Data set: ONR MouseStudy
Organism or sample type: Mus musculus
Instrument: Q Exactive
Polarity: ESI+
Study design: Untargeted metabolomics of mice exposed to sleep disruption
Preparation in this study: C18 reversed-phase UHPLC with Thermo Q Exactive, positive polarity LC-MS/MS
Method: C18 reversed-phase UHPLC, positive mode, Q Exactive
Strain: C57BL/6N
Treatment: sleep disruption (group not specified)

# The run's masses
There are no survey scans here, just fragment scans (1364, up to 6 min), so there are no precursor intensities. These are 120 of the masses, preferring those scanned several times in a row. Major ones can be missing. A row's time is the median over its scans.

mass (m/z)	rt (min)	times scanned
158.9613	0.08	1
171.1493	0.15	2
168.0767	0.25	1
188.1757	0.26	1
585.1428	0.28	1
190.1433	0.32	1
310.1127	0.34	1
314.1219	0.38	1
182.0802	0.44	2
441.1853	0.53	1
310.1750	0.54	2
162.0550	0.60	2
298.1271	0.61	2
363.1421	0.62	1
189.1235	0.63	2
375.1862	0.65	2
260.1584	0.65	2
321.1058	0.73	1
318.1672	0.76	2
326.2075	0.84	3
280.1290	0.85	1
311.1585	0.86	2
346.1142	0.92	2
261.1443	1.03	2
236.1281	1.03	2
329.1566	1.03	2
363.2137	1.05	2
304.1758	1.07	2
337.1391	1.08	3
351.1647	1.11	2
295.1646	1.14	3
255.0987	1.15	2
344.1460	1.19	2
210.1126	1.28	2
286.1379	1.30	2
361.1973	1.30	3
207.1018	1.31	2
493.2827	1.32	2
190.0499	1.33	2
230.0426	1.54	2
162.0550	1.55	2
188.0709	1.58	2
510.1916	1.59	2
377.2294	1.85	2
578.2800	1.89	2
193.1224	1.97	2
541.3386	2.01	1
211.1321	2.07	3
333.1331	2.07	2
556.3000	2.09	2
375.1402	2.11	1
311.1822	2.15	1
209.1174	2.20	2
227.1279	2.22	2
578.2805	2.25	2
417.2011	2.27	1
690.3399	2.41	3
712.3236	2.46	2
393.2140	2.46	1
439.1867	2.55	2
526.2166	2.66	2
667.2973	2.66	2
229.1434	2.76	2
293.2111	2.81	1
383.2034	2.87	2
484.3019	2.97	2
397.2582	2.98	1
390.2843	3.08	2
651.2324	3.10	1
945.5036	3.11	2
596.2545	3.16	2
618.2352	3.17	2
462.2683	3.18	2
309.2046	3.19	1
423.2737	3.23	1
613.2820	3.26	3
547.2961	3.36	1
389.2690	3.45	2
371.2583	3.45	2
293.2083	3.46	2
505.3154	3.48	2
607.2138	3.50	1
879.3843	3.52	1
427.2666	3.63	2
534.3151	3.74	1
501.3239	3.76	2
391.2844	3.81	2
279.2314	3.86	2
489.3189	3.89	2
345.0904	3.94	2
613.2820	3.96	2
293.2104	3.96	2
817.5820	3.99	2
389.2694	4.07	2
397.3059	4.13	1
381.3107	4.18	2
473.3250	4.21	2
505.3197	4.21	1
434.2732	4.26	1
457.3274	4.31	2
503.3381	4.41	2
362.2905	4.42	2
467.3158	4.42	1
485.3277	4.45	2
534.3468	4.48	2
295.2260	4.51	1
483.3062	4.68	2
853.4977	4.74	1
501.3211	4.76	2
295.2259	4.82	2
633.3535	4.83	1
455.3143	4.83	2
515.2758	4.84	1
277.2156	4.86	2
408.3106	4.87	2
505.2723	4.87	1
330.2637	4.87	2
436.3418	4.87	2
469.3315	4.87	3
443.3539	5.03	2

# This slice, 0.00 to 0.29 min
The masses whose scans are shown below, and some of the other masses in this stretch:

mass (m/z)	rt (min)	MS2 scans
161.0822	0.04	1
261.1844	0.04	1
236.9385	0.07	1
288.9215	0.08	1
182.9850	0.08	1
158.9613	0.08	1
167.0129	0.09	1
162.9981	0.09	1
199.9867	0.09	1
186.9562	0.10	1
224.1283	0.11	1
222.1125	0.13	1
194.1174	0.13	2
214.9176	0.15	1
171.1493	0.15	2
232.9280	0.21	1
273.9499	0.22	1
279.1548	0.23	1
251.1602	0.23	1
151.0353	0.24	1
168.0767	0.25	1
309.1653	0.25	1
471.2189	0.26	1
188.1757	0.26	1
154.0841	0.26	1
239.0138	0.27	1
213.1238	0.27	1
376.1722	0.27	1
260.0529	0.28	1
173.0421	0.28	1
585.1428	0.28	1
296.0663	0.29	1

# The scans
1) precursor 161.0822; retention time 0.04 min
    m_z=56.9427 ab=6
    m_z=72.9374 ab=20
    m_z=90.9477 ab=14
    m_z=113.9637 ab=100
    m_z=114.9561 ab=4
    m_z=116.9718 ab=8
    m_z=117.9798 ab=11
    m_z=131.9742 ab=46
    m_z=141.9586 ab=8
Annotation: Reads as inorganic or metal-containing ion. Confidence 0.80.

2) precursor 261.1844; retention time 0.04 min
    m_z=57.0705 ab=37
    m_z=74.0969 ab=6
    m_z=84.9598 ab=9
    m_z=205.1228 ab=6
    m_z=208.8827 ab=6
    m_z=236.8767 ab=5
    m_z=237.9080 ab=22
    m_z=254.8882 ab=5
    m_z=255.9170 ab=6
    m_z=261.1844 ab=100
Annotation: Precursor loses C4H8 to 205.1228. Peaks explained: 205.1228 C13H17O2+, 57.0705 C4H9+. Ion formula probably C17H25O2+.

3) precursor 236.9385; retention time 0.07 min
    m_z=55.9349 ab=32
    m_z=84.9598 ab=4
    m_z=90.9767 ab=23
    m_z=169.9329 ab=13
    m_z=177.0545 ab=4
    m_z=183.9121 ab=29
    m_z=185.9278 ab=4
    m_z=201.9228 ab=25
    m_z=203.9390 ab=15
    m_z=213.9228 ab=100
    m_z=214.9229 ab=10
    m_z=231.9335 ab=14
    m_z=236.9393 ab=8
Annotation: Reads as inorganic or metal-containing ion. Confidence 0.80.

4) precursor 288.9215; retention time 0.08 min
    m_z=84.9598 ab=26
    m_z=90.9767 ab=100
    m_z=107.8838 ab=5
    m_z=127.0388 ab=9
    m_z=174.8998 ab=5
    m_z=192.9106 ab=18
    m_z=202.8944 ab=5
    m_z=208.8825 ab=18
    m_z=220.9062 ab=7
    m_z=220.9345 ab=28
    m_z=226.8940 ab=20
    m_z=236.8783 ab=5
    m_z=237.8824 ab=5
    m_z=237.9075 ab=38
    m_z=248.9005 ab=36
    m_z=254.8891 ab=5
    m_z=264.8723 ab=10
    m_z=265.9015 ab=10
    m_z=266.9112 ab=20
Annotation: Reads as inorganic or metal-containing ion. Confidence 0.80.

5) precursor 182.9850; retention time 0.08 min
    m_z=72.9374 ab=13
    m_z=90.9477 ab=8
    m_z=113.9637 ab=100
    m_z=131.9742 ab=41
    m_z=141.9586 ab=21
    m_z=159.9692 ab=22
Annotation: Reads as inorganic or metal-containing ion. Confidence 0.80.

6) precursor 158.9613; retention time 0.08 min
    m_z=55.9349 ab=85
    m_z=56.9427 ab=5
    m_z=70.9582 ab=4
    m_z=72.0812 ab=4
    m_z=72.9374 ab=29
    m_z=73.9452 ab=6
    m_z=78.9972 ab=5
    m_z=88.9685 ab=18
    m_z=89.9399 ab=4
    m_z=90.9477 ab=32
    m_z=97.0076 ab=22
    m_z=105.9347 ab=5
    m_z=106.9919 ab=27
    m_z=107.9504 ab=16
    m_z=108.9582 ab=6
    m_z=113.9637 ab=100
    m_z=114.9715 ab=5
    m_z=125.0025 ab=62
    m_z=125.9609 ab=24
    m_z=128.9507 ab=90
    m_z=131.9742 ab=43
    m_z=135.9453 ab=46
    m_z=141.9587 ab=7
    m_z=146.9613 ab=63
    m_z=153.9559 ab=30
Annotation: Reads as salt cluster ion. Confidence 0.80.

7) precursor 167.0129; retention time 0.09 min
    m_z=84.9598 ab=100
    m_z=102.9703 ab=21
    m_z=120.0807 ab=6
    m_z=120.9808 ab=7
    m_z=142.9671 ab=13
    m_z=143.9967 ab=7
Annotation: Likely calcium adduct ion: CaC5H7N2O2+. Confidence 0.86.

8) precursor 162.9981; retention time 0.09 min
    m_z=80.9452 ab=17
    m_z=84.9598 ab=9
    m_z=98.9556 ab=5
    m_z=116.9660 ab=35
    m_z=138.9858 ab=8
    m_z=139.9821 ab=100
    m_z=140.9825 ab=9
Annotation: Reads as inorganic or metal-containing ion. Confidence 0.80.

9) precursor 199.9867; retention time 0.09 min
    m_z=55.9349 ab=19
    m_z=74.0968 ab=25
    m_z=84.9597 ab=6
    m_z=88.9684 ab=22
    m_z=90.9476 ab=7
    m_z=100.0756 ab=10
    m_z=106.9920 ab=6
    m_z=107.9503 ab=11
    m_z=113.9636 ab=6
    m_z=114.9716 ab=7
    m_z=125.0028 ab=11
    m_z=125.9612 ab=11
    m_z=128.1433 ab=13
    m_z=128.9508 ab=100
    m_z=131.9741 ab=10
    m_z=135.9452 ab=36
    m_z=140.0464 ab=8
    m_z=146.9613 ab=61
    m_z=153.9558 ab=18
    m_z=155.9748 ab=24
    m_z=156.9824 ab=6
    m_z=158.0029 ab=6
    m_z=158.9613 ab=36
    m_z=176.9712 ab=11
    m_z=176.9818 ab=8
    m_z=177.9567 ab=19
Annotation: Reads as inorganic or metal-containing ion. Confidence 0.80.

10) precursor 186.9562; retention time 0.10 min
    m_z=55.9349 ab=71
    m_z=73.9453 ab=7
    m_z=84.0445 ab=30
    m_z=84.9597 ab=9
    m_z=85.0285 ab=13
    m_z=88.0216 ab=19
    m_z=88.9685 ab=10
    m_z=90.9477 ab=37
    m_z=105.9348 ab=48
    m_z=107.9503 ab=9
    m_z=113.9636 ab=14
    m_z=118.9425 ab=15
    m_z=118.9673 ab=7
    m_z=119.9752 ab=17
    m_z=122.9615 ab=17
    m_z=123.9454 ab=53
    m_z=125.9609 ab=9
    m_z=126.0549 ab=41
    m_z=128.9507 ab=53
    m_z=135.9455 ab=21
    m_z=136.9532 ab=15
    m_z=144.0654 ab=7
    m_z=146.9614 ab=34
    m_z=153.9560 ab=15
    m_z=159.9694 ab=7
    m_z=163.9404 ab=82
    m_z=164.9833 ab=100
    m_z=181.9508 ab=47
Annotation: Reads as inorganic or metal-containing ion. Confidence 0.80.

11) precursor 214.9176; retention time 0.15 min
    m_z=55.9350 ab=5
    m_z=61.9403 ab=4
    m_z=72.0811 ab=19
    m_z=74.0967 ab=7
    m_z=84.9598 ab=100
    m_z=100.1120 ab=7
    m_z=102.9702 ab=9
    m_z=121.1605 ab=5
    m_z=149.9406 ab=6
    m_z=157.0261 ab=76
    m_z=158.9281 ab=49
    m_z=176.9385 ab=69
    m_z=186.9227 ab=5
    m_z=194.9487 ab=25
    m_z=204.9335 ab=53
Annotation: Reads as inorganic or metal-containing ion. Confidence 0.80.

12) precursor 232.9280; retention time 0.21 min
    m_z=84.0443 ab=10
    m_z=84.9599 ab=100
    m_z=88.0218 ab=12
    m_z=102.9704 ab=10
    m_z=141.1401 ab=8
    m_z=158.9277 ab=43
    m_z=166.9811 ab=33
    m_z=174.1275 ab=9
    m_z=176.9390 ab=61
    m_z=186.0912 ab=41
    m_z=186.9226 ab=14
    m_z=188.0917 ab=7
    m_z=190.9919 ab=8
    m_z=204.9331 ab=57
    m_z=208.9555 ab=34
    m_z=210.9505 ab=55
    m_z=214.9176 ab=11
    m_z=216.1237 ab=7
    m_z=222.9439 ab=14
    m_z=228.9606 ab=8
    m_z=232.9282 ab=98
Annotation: Reads as inorganic or metal-containing ion. Confidence 0.80.

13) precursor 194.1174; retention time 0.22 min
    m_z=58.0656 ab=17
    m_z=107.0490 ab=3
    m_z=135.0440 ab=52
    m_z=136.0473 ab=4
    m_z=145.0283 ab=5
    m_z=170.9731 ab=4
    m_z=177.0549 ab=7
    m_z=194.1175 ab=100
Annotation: Precursor loses C3H9N to 135.0440. Fragment formulas: 135.0440 C8H7O2+, 58.0656 C3H8N+. Tentatively (4-carboxyphenyl)methyl-trimethylazanium, C[N+](C)(C)Cc1ccc(C(=O)O)cc1 (C11H16NO2, [M]+). Confidence 0.54.
Possible structures for C11H16NO2 [M]+ (probability):
- (4-carboxyphenyl)methyl-trimethylazanium, C[N+](C)(C)Cc1ccc(C(=O)O)cc1: 54%
- (3-carboxyphenyl)methyl-trimethylazanium, C[N+](C)(C)Cc1cccc(C(=O)O)c1: 6%
- other: 40%

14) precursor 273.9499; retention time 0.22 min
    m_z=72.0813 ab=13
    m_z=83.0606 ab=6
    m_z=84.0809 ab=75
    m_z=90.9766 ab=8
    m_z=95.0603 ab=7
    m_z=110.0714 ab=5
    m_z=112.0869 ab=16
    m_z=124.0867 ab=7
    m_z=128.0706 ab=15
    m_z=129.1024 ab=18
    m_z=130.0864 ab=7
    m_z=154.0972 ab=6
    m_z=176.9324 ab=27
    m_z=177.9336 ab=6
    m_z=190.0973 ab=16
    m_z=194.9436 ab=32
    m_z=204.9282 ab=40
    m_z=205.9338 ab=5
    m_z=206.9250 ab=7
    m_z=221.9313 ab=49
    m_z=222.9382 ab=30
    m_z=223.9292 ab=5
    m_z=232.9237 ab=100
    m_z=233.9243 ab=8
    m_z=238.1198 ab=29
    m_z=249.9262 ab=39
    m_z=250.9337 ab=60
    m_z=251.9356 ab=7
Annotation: Reads as inorganic or metal-containing ion. This scan alone may not settle the call. Confidence 0.78.

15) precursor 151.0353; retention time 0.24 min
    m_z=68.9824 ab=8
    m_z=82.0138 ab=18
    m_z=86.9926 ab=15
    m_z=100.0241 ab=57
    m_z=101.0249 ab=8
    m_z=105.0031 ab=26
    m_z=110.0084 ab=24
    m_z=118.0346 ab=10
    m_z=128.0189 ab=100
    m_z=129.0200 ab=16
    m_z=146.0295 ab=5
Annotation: Likely magnesium adduct ion: MgC5H7N2O2+. Confidence 0.79.

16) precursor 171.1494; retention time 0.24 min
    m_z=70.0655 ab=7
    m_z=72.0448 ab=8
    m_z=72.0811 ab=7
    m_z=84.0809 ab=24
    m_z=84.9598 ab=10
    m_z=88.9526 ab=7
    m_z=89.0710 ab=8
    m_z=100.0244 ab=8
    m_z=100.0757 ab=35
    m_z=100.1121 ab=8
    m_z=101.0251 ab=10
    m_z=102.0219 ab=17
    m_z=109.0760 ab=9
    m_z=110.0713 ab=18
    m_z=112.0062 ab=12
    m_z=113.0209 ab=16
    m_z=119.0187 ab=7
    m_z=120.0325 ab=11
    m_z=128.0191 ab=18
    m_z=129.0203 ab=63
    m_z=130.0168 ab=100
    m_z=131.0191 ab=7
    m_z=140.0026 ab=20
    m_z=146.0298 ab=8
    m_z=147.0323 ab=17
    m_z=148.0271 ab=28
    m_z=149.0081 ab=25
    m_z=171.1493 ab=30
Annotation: Ion formula probably C9H19N2O+. This scan alone may not settle the call. Some main peaks are unassigned, so the spectrum may be mixed.

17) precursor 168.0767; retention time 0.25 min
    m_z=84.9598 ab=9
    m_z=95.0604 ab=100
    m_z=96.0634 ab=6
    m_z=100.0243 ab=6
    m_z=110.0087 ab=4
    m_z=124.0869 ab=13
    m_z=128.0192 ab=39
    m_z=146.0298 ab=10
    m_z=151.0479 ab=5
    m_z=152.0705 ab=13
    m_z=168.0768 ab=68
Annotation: Precursor loses CO2 to 124.0869. Assigned ions: 124.0869 C6H10N3+, 95.0604 C5H7N2+. [M+H]+ of C7H9N3O2, probably Spinacine, O=C(O)C1Cc2[nH]cnc2CN1. Confidence 0.83. Class: Carboxylic acids and derivatives.
Possible structures for C7H9N3O2 [M+H]+ (probability):
- Spinacine, O=C(O)C1Cc2[nH]cnc2CN1: 83%
- other: 17%

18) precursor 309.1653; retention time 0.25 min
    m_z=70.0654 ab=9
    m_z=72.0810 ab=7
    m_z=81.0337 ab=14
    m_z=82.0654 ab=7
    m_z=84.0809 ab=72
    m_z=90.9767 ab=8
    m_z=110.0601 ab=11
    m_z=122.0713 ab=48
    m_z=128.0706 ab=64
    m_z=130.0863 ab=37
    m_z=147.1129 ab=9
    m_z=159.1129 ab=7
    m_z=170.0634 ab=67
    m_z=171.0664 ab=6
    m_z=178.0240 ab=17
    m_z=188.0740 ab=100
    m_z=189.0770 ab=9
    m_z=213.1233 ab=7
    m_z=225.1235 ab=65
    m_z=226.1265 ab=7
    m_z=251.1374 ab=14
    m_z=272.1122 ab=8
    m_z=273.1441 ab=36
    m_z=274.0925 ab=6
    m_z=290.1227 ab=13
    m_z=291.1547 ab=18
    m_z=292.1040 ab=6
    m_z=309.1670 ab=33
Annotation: Precursor loses H2O to 291.1547, 2 H2O to 273.1441. The ion is C12H25N2O7+. Confidence 0.97. Class: Carboxylic acids and derivatives. This scan alone may not settle the call.

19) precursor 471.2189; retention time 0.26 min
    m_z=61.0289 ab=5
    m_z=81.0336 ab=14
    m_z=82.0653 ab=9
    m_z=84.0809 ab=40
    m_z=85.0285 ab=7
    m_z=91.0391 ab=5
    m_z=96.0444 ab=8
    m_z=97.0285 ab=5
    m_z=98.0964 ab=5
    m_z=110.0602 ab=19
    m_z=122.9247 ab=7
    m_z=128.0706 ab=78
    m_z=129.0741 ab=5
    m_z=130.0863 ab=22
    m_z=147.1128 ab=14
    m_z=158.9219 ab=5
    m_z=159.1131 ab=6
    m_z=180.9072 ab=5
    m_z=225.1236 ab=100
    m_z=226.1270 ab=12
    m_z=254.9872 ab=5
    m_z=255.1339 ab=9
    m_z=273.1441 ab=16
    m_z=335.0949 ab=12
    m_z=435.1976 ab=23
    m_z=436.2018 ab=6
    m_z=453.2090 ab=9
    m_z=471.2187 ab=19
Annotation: The ion is C18H35N2O12+. Confidence 0.93.

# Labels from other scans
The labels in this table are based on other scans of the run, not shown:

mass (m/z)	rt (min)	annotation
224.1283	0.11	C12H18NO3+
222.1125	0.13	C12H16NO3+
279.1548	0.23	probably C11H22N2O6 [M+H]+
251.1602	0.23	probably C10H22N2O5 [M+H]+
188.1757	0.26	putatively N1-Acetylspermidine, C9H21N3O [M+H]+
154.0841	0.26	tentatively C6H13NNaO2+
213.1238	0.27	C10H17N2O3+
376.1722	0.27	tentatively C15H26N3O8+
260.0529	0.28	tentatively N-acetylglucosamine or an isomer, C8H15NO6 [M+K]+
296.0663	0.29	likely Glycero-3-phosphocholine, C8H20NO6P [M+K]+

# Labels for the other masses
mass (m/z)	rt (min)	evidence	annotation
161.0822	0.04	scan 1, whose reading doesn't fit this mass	not assigned
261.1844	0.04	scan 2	tentatively C17H25O2+
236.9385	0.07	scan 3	probably an inorganic or metal-containing ion
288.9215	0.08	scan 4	probably an inorganic or metal-containing ion
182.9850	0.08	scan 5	probably an inorganic or metal-containing ion
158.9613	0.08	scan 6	probably a salt cluster ion
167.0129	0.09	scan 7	probably a calcium adduct ion
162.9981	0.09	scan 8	probably an inorganic or metal-containing ion
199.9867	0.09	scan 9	probably an inorganic or metal-containing ion
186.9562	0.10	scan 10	probably an inorganic or metal-containing ion
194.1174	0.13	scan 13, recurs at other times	tentatively (4-carboxyphenyl)methyl-trimethylazanium, C11H16NO2 [M]+, usually a lab contaminant (perhaps background, or a peak's tail)
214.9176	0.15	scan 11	probably an inorganic or metal-containing ion
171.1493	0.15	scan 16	tentatively C9H19N2O+ (the spectrum may be mixed)
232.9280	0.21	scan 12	probably an inorganic or metal-containing ion
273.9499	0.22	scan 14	probably an inorganic or metal-containing ion
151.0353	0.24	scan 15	probably a magnesium adduct ion
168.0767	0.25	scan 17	likely Spinacine, C7H9N3O2 [M+H]+
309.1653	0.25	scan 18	probably C12H25N2O7+
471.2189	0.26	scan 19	C18H35N2O12+
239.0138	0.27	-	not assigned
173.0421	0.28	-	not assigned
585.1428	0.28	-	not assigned